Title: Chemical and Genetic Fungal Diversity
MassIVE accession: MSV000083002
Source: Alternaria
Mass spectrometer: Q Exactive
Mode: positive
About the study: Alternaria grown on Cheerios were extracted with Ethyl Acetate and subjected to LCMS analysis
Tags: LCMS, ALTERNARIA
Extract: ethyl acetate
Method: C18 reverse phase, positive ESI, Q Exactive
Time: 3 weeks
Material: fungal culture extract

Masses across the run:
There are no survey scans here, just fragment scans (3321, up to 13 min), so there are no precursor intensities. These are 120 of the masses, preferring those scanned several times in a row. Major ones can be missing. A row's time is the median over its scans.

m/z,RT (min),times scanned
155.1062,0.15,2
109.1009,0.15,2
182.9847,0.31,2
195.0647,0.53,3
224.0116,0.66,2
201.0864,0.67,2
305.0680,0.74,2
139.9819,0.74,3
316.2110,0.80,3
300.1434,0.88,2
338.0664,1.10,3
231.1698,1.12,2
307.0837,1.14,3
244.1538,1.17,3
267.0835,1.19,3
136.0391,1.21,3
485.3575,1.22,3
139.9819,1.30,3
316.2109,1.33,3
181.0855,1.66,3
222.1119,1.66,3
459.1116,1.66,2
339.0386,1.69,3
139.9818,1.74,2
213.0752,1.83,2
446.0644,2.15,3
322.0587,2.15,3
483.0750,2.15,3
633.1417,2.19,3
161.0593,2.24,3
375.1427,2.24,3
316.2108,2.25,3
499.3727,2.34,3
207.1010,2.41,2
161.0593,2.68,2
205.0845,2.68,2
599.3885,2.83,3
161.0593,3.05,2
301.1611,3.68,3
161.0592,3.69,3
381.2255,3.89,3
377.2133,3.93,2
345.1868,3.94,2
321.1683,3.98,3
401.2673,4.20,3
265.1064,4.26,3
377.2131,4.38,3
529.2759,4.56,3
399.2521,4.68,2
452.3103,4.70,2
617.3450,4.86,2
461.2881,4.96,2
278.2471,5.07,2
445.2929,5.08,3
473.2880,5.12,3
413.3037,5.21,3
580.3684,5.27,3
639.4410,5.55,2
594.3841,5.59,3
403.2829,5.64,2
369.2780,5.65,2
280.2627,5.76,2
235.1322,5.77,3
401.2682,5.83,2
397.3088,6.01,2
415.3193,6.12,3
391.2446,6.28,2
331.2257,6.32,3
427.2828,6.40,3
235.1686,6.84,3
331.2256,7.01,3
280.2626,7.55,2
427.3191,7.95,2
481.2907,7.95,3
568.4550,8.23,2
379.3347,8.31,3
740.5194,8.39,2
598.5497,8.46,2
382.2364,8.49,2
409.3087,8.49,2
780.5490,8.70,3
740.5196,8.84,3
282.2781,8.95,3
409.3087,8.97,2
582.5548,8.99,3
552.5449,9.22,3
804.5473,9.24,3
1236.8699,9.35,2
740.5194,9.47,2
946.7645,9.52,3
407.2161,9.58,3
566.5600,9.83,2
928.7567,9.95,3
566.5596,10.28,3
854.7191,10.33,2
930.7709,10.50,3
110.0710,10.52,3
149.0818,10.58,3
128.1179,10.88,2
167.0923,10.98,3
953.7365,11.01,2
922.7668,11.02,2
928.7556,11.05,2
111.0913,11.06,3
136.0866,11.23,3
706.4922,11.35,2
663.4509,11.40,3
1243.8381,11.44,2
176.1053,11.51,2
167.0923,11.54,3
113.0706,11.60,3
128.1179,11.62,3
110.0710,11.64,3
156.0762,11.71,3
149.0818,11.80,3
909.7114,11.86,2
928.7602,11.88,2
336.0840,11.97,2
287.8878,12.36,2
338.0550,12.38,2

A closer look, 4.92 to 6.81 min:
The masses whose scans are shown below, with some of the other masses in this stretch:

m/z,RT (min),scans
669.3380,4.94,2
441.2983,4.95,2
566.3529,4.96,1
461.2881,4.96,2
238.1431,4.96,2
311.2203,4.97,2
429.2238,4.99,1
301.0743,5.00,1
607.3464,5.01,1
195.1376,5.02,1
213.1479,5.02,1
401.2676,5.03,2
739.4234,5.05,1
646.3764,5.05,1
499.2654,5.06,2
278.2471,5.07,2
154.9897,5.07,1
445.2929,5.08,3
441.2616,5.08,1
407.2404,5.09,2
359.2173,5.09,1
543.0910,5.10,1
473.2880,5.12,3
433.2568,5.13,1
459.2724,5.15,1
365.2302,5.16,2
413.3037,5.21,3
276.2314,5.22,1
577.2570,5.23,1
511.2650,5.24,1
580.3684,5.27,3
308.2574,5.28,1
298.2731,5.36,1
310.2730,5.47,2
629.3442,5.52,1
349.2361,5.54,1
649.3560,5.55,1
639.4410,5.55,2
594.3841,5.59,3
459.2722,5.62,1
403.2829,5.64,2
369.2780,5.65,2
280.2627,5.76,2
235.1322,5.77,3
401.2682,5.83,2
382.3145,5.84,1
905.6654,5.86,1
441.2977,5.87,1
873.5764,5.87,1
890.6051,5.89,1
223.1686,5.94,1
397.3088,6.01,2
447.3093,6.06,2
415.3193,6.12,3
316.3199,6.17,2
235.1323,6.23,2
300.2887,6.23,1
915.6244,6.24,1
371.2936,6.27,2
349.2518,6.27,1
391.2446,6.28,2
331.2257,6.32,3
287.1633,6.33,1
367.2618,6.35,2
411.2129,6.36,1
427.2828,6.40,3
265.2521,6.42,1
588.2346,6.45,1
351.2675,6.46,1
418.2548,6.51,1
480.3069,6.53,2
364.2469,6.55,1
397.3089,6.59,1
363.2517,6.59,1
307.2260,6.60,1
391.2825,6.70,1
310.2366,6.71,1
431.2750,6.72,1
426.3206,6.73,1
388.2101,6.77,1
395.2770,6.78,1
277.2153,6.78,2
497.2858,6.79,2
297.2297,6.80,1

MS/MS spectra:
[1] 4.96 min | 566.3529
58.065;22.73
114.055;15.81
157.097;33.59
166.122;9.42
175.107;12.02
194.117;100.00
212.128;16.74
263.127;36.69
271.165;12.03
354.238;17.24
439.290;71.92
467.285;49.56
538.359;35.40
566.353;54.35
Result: Tentatively CCC1OC(=O)CCNC(=O)C(C)N(C)C(=O)C(C(C)C)N(C)C(=O)C(C(C)CC)NC(=O)C2CCCN2C1=O or a related isomer (C28H47N5O7, [M+H]+). Confidence 0.52. Likely class: Peptidomimetics.
Assigned peaks:
  566.353 C28H48N5O7+ precursor
  538.359 C27H48N5O6+ (loss of CO)
  467.285 C23H39N4O6+ (loss of C5H9NO)
  439.290 C22H39N4O5+
  354.238 C18H32N3O4+
  271.165 C13H23N2O4+
  263.127 C15H19O4+
  212.128 C11H18NO3+
  194.117 C11H16NO2+
  175.107 C7H15N2O3+
  166.122 C10H16NO+
  157.097 C7H13N2O2+
  114.055 C5H8NO2+
  58.065 C3H8N+

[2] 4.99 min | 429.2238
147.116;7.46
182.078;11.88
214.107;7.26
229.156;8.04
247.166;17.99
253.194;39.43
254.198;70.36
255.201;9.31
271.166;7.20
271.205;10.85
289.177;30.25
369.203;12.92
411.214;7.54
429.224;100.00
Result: Tentative composition C23H34NaO6+. Confidence 0.77.
Assigned peaks:
  429.224 C23H34NaO6+ precursor
  411.214 C23H32NaO5+ (loss of H2O)
  369.203 C21H30NaO4+ (loss of C2H4O2)
  289.177 C16H26NaO3+
  271.205 C19H27O+
  271.166 C16H24NaO2+
  253.194 C19H25+
  247.166 C14H24NaO2+
  229.156 C14H22NaO+
  147.116 C11H15+

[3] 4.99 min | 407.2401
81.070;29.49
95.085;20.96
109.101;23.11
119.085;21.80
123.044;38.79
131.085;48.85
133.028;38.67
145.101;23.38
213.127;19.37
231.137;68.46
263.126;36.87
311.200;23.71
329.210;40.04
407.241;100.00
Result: C23H35O6+; most likely C23H34O6 as [M+H]+. No structure assigned. A better scan would help confirm this. Confidence 0.75.
Assigned peaks:
  407.241 C23H35O6+ precursor
  329.210 C21H29O3+ (loss of C2H6O3)
  311.200 C21H27O2+
  263.126 C15H19O4+
  231.137 C15H19O2+
  213.127 C15H17O+
  145.101 C11H13+
  133.028 C8H5O2+
  131.085 C10H11+
  123.044 C7H7O2+
  119.085 C9H11+
  109.101 C8H13+
  95.085 C7H11+
  81.070 C6H9+

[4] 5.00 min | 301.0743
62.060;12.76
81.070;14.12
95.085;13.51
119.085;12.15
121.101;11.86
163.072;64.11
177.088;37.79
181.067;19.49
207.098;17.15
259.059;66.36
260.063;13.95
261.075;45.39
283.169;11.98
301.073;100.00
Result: Tentative composition C18H15NaOP+. This ion alone may not settle the call. Much of the strong signal is not assigned to this ion.

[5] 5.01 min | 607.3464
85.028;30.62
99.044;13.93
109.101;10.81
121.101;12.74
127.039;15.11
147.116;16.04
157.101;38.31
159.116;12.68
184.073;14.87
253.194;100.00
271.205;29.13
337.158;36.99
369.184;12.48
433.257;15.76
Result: C33H51O10+; most likely C33H50O10 as [M+H]+. No structure assigned. Confidence 0.99. Likely class: Steroids and steroid derivatives.
Assigned peaks:
  433.257 C25H37O6+
  271.205 C19H27O+
  253.194 C19H25+
  159.116 C12H15+
  157.101 C12H13+
  147.116 C11H15+
  127.039 C6H7O3+
  109.101 C8H13+
  99.044 C5H7O2+
  85.028 C4H5O2+

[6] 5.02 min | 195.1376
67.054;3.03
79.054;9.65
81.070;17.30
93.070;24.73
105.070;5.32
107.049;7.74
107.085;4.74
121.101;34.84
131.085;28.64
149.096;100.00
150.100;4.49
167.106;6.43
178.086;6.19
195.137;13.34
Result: C12H19O2+; most likely C12H18O2 as [M+H]+. No structure assigned. Confidence 0.85.
Assigned peaks:
  195.137 C12H19O2+ precursor
  167.106 C10H15O2+ (loss of C2H4)
  149.096 C10H13O+ (loss of C2H6O)
  131.085 C10H11+
  107.085 C8H11+ (loss of C4H8O2)
  107.049 C7H7O+ (loss of C5H12O)
  105.070 C8H9+ (loss of C4H10O2)
  93.070 C7H9+
  81.070 C6H9+
  79.054 C6H7+

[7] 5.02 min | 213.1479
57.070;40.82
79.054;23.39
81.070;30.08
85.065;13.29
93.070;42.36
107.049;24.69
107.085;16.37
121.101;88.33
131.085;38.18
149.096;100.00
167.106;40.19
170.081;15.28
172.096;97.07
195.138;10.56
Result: Tentatively the lipid FA 10:2;O ethyl ester (C12H20O3, [M+H]+). Confidence 0.50.
Assigned peaks:
  195.138 C12H19O2+ (loss of H2O)
  167.106 C10H15O2+ (loss of C2H6O)
  149.096 C10H13O+
  131.085 C10H11+
  107.085 C8H11+
  107.049 C7H7O+
  93.070 C7H9+
  85.065 C5H9O+
  81.070 C6H9+
  79.054 C6H7+
  57.070 C4H9+

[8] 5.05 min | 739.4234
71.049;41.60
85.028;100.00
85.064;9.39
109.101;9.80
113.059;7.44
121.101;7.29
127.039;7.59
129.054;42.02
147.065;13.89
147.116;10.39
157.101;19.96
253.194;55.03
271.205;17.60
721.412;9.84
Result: Tentatively CC1OC(OC2C(OC3CCC4(C)C(=CCC5C4CCC4(C)C5CC5OC6(CCC(CO)CO6)C(C)C54)C3)OC(CO)C(O)C2O)C(O)C(O)C1O or a related isomer (C39H62O13, [M+H]+). Confidence 0.52. Likely class: Steroids and steroid derivatives.
Assigned peaks:
  721.412 C39H61O12+ (loss of H2O)
  271.205 C19H27O+
  253.194 C19H25+
  157.101 C12H13+
  147.116 C11H15+
  147.065 C6H11O4+
  129.054 C6H9O3+
  127.039 C6H7O3+
  113.059 C6H9O2+
  109.101 C8H13+
  85.064 C5H9O+
  85.028 C4H5O2+
  71.049 C4H7O+

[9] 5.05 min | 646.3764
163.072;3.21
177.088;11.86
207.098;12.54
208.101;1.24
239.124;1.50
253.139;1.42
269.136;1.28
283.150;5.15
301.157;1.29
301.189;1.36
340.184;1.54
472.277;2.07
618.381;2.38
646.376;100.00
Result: Tentative composition C31H53N5NaO8+. A better scan would help confirm this. Confidence 0.79.
Assigned peaks:
  646.376 C31H53N5NaO8+ precursor
  618.381 C30H53N5NaO7+ (loss of CO)
  472.277 C24H39N3NaO5+
  340.184 C14H27N3NaO5+
  301.189 C18H25N2O2+
  301.157 C22H21O+
  283.150 C13H24NaO5+
  253.139 C9H21N2O6+
  239.124 C11H20NaO4+
  207.098 C10H16NaO3+
  177.088 C9H14NaO2+
  163.072 C8H12NaO2+

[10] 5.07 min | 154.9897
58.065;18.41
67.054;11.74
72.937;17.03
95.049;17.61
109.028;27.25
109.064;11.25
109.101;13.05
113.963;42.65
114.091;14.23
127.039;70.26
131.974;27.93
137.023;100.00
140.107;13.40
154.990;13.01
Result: Probably not a sample metabolite as such: iron adduct ion, FeC4H7N2O+. A better scan would help confirm this. Confidence 0.91.

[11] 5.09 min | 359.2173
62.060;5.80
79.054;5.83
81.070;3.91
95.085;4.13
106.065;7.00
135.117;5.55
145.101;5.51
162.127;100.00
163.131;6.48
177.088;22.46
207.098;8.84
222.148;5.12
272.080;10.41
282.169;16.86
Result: Tentative composition C17H31N2O6+. A better scan would help confirm this. Confidence 0.71.
Assigned peaks:
  282.169 C15H24NO4+ (loss of C2H7NO2)
  222.148 C13H20NO2+
  162.127 C11H16N+
  145.101 C11H13+
  135.117 C10H15+
  106.065 C7H8N+
  95.085 C7H11+
  79.054 C6H7+
  62.060 C2H8NO+

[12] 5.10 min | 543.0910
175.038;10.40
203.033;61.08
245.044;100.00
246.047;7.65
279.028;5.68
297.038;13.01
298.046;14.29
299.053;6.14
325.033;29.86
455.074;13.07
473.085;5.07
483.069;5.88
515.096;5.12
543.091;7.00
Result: C29H19O11+; most likely C29H18O11 as [M+H]+. No structure assigned. Confidence 0.89.
Assigned peaks:
  543.091 C29H19O11+ precursor
  515.096 C28H19O10+ (loss of CO)
  483.069 C27H15O9+ (loss of C2H4O2)
  473.085 C26H17O9+ (loss of C3H2O2)
  455.074 C26H15O8+ (loss of C3H4O3)
  325.033 C17H9O7+
  299.053 C16H11O6+
  298.046 C16H10O6+•
  297.038 C16H9O6+
  245.044 C13H9O5+
  203.033 C11H7O4+
  175.038 C10H7O3+

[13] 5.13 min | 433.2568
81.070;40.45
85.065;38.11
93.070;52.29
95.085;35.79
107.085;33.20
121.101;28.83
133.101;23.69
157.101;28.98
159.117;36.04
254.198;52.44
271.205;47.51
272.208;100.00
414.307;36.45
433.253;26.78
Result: Tentative composition C25H37O6+. Confidence 0.63.
Assigned peaks:
  433.253 C25H37O6+ precursor
  271.205 C19H27O+
  159.117 C12H15+
  157.101 C12H13+
  133.101 C10H13+
  107.085 C8H11+
  95.085 C7H11+
  93.070 C7H9+
  85.065 C5H9O+
  81.070 C6H9+

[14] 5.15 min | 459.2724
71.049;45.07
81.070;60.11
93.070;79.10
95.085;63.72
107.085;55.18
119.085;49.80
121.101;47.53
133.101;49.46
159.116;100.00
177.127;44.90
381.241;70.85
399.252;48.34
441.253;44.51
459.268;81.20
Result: Formula C25H40O6 ([M+Na]+), rings plus double bonds: 6. No structure assigned.
Assigned peaks:
  459.268 C25H40NaO6+ precursor
  399.252 C25H35O4+
  381.241 C25H33O3+
  177.127 C12H17O+
  159.116 C12H15+
  133.101 C10H13+
  119.085 C9H11+
  107.085 C8H11+
  95.085 C7H11+
  93.070 C7H9+
  81.070 C6H9+
  71.049 C4H7O+

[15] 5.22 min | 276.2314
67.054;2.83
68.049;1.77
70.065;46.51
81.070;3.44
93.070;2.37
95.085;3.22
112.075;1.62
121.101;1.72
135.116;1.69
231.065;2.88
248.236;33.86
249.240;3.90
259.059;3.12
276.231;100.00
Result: Composition C18H30NO+; not identified further. Confidence 0.96.
Assigned peaks:
  276.231 C18H30NO+ precursor
  248.236 C17H30N+ (loss of CO)
  95.085 C7H11+
  93.070 C7H9+
  81.070 C6H9+
  70.065 C4H8N+
  67.054 C5H7+

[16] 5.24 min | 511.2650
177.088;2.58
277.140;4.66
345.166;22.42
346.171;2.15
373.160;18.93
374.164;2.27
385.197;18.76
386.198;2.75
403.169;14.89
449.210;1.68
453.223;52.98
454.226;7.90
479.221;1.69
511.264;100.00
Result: C28H40NaO7+; most likely C28H40O7 as [M+Na]+. No structure assigned. Confidence 0.91.
Assigned peaks:
  511.264 C28H40NaO7+ precursor
  453.223 C25H34NaO6+ (loss of C3H6O)
  385.197 C21H30NaO5+
  373.160 C19H26NaO6+
  345.166 C18H26NaO5+
  277.140 C14H22NaO4+
  177.088 C9H14NaO2+

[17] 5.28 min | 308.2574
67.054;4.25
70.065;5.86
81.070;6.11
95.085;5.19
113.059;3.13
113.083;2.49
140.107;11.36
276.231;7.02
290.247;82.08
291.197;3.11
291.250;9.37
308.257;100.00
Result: C19H34NO2+; most likely C19H33NO2 as [M+H]+. No structure assigned. Confidence 0.85.
Ranked candidates for C19H33NO2 [M+H]+:
  12% Pumiliotoxin A, CCC(O)C(C)=CCC(C)C=C1CN2CCCC2C(C)(O)C1
  4% CCC=C(C)C(O)CC(C)C=C1CN2CCCC2C(C)(O)C1
  84% something else
Assigned peaks:
  308.257 C19H34NO2+ precursor
  290.247 C19H32NO+ (loss of H2O)
  276.231 C18H30NO+ (loss of CH4O)
  140.107 C8H14NO+
  95.085 C7H11+
  81.070 C6H9+
  70.065 C4H8N+
  67.054 C5H7+

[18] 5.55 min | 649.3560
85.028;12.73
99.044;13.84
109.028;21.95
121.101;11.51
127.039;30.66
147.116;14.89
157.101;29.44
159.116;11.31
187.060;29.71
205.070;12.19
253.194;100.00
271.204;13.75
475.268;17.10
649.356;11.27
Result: C35H53O11+; most likely C35H52O11 as [M+H]+. No structure assigned. Confidence 0.95.
Assigned peaks:
  649.356 C35H53O11+ precursor
  475.268 C27H39O7+
  271.204 C19H27O+
  253.194 C19H25+
  205.070 C8H13O6+
  187.060 C8H11O5+
  159.116 C12H15+
  157.101 C12H13+
  147.116 C11H15+
  127.039 C6H7O3+
  109.028 C6H5O2+
  99.044 C5H7O2+
  85.028 C4H5O2+

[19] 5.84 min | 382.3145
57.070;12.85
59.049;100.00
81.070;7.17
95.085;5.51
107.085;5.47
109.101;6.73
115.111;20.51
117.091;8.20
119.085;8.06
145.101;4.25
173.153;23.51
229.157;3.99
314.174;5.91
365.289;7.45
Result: C19H44NO6+; most likely C19H40O6 as [M+NH4]+. No structure assigned. Confidence 0.93. Likely class: Organooxygen compounds.
Ranked candidates for C19H40O6 [M+NH4]+:
  20% 5,8,11,14-tetramethyl-4,7,10,13,16-pentaoxaicosan-2-ol, CCCCOCC(C)OCC(C)OCC(C)OCC(C)OCC(C)O
  10% CCCCOC(C)COC(C)COC(C)COC(C)COC(C)CO
  6% CC(C)COC(C)COC(C)COC(C)COC(C)COC(C)CO
  64% something else
Assigned peaks:
  365.289 C19H41O6+ (loss of NH3)
  173.153 C10H21O2+
  145.101 C11H13+
  119.085 C9H11+
  117.091 C6H13O2+
  115.111 C7H15O+
  109.101 C8H13+
  107.085 C8H11+
  95.085 C7H11+
  81.070 C6H9+
  59.049 C3H7O+
  57.070 C4H9+

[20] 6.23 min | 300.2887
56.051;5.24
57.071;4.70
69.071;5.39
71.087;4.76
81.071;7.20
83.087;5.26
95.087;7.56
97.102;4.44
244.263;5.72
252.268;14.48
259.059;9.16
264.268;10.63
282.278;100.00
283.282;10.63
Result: C18H38NO2+; most likely C18H37NO2 as [M+H]+. No structure assigned. Confidence 0.96.
Assigned peaks:
  282.278 C18H36NO+ (loss of H2O)
  264.268 C18H34N+ (loss of 2 H2O)
  252.268 C17H34N+ (loss of CH4O2)
  244.263 C15H34NO+ (loss of C3H4O)

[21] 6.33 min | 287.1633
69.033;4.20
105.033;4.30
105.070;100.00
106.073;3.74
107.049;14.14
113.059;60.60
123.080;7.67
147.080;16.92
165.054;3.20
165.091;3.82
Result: C18H23O3+; most likely C18H22O3 as [M+H]+. No structure assigned. Confidence 0.78.
Assigned peaks:
  147.080 C10H11O+
  123.080 C8H11O+
  113.059 C6H9O2+
  107.049 C7H7O+
  105.070 C8H9+
  105.033 C7H5O+
  69.033 C4H5O+

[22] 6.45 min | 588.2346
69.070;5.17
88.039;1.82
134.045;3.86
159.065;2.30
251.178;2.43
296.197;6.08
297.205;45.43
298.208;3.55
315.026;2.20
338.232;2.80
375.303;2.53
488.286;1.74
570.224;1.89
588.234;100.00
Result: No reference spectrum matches. Ranked ion formulas (unconfirmed): C30H39NO9P+ 0.57. Top candidate: [M+H]+ of C30H38NO9P. Assuming C30H39NO9P+: fragment formulas: 570.224 C30H37NO8P+, 375.303 C28H39+, 338.232 C19H32NO4+, 315.026 C12H12O8P+, 297.205 C17H29O4+, 251.178 C19H23+, 159.065 C7H11O4+, 134.045 C4H8NO4+, 88.039 C3H6NO2+, 69.070 C5H9+.

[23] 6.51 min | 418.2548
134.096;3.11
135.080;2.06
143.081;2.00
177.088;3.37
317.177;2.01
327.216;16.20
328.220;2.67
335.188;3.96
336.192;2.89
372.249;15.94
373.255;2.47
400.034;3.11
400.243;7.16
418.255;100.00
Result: Tentative composition C22H37NNaO5+. Confidence 0.88.
Assigned peaks:
  418.255 C22H37NNaO5+ precursor
  372.249 C21H35NNaO3+ (loss of CH2O2)
  327.216 C18H31O5+ (loss of C4H6NNa)
  177.088 C9H14NaO2+
  135.080 C9H11O+
  134.096 C9H12N+

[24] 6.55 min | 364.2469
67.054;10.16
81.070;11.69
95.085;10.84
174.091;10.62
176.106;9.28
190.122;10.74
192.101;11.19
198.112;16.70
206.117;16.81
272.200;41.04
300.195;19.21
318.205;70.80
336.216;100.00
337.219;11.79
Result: Composition C21H34NO4+; not identified further. Confidence 0.99.
Assigned peaks:
  336.216 C19H30NO4+ (loss of C2H4)
  318.205 C19H28NO3+ (loss of C2H6O)
  300.195 C19H26NO2+
  272.200 C18H26NO+ (loss of C3H8O3)
  206.117 C12H16NO2+
  198.112 C10H16NO3+
  192.101 C11H14NO2+
  190.122 C12H16NO+
  176.106 C11H14NO+
  174.091 C11H12NO+
  95.085 C7H11+
  81.070 C6H9+
  67.054 C5H7+

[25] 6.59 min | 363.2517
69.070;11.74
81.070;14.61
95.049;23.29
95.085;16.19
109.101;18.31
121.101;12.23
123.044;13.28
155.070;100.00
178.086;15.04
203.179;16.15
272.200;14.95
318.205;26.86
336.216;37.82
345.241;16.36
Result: C22H35O4+; most likely C22H34O4 as [M+H]+. No structure assigned. Confidence 0.89. Likely class: Prenol lipids.
Assigned peaks:
  345.241 C22H33O3+ (loss of H2O)
  203.179 C15H23+
  155.070 C8H11O3+
  123.044 C7H7O2+
  109.101 C8H13+
  95.085 C7H11+
  95.049 C6H7O+
  81.070 C6H9+
  69.070 C5H9+

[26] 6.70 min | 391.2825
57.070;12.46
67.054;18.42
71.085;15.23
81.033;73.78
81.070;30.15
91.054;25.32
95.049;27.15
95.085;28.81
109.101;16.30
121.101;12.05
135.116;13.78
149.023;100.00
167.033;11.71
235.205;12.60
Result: Composition C24H39O4+; not identified further. Confidence 0.99.
Assigned peaks:
  235.205 C16H27O+
  167.033 C8H7O4+
  149.023 C8H5O3+
  135.116 C10H15+
  109.101 C8H13+
  95.085 C7H11+
  95.049 C6H7O+
  91.054 C7H7+
  81.070 C6H9+
  81.033 C5H5O+
  71.085 C5H11+
  67.054 C5H7+
  57.070 C4H9+

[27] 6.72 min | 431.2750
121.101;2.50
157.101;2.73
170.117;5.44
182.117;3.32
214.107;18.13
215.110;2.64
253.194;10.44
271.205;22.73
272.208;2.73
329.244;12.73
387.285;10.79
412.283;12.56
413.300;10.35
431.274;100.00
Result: Composition C24H40NaO5+; not identified further. This ion alone may not settle the call.

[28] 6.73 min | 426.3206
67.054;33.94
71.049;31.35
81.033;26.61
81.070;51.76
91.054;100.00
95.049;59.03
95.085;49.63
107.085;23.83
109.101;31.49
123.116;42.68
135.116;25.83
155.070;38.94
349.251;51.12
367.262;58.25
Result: C24H44NO5+; most likely C24H40O5 as [M+NH4]+. No structure assigned. Confidence 0.98.
Assigned peaks:
  155.070 C8H11O3+
  135.116 C10H15+
  123.116 C9H15+
  109.101 C8H13+
  107.085 C8H11+
  95.085 C7H11+
  95.049 C6H7O+
  91.054 C7H7+
  81.070 C6H9+
  81.033 C5H5O+
  71.049 C4H7O+
  67.054 C5H7+

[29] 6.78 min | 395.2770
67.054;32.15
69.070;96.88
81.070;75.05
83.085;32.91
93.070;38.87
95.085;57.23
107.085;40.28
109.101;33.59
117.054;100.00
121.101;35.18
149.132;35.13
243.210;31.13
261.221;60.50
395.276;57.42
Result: Composition C23H39O5+; not identified further. Confidence 0.98. Likely class: Glycerolipids.
Assigned peaks:
  395.276 C23H39O5+ precursor
  261.221 C18H29O+
  243.210 C18H27+
  149.132 C11H17+
  117.054 C5H9O3+
  109.101 C8H13+
  107.085 C8H11+
  95.085 C7H11+
  93.070 C7H9+
  83.085 C6H11+
  81.070 C6H9+
  69.070 C5H9+
  67.054 C5H7+

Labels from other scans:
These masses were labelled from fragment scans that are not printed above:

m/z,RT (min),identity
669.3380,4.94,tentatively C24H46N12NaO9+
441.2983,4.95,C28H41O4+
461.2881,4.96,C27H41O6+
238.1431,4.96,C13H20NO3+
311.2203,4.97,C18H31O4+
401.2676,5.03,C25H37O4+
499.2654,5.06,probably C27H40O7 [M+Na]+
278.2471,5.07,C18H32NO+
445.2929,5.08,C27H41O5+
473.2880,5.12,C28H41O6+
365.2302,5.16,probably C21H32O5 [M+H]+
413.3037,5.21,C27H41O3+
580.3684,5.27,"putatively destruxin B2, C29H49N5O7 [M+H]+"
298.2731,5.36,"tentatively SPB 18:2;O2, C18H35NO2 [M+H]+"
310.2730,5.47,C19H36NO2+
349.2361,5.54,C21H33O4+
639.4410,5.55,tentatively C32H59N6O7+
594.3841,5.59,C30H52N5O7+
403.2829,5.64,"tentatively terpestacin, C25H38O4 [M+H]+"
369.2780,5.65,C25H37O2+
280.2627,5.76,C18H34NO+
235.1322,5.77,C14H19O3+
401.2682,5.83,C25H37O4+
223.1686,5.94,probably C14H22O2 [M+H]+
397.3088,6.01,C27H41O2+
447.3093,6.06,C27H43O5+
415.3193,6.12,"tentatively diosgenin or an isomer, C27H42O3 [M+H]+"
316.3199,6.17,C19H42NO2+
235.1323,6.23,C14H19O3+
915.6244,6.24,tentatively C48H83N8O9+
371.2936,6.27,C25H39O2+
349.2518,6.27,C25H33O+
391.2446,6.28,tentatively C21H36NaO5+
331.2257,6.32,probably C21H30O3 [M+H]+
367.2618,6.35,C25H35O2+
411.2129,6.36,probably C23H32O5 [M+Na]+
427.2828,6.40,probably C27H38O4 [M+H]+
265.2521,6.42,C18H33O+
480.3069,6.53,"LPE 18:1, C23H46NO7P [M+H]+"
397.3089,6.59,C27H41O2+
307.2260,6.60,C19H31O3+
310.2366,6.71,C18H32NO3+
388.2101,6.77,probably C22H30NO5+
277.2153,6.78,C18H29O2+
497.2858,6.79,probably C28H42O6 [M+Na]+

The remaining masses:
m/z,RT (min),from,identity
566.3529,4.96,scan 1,"tentatively CCC1OC(=O)CCNC(=O)C(C)N(C)C(=O)C(C(C)C)N(C)C(=O)C(C(C)CC)NC(=O)C2CCCN2C1=O or an isomer, C28H47N5O7 [M+H]+"
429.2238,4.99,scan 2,tentatively C23H34NaO6+
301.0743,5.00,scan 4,tentatively C18H15NaOP+ (the spectrum may be mixed)
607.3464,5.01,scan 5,probably C33H50O10 [M+H]+
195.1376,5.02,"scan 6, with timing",probably [M+H-H2O]+ of the molecule that gives 213.1479 (tentatively FA 10:2;O ethyl ester)
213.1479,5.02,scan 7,"tentatively FA 10:2;O ethyl ester, C12H20O3 [M+H]+"
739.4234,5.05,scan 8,"tentatively CC1OC(OC2C(OC3CCC4(C)C(=CCC5C4CCC4(C)C5CC5OC6(CCC(CO)CO6)C(C)C54)C3)OC(CO)C(O)C2O)C(O)C(O)C1O or an isomer, C39H62O13 [M+H]+"
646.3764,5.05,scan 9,tentatively C31H53N5NaO8+
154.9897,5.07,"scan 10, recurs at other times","probably an iron adduct ion (perhaps background, or a peak's tail)"
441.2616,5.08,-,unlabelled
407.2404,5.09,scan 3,probably C23H34O6 [M+H]+
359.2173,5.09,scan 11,tentatively C17H31N2O6+
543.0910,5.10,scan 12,probably C29H18O11 [M+H]+
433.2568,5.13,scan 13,tentatively C25H37O6+
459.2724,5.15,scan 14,probably C25H40O6 [M+Na]+
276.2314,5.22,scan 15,C18H30NO+
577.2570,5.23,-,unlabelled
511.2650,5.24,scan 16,probably C28H40O7 [M+Na]+
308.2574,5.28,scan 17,probably C19H33NO2 [M+H]+
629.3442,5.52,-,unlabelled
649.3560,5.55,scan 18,probably C35H52O11 [M+H]+
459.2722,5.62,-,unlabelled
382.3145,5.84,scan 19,probably C19H40O6 [M+NH4]+
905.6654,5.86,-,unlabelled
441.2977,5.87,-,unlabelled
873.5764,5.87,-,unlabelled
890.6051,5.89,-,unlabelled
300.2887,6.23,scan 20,probably C18H37NO2 [M+H]+
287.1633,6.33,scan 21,probably C18H22O3 [M+H]+
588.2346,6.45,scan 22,unlabelled
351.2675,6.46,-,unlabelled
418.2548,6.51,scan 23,tentatively C22H37NNaO5+
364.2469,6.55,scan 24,C21H34NO4+
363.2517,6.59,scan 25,probably C22H34O4 [M+H]+
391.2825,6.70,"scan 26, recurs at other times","C24H39O4+ (perhaps background, or a peak's tail)"
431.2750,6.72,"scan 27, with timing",probably [M+Na]+ of the molecule that gives 426.3206 (C24H40O5)
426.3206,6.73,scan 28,probably C24H40O5 [M+NH4]+
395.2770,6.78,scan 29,C23H39O5+
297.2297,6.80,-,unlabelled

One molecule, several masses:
- At 5.02 min, 2 masses probably come from one molecule, tentatively FA 10:2;O ethyl ester (C12H20O3): 213.1479 [M+H]+ and 195.1376 [M+H-H2O]+.
- At 6.73 min, 2 masses probably come from one molecule, C24H40O5: 426.3206 [M+NH4]+ and 431.2750 [M+Na]+.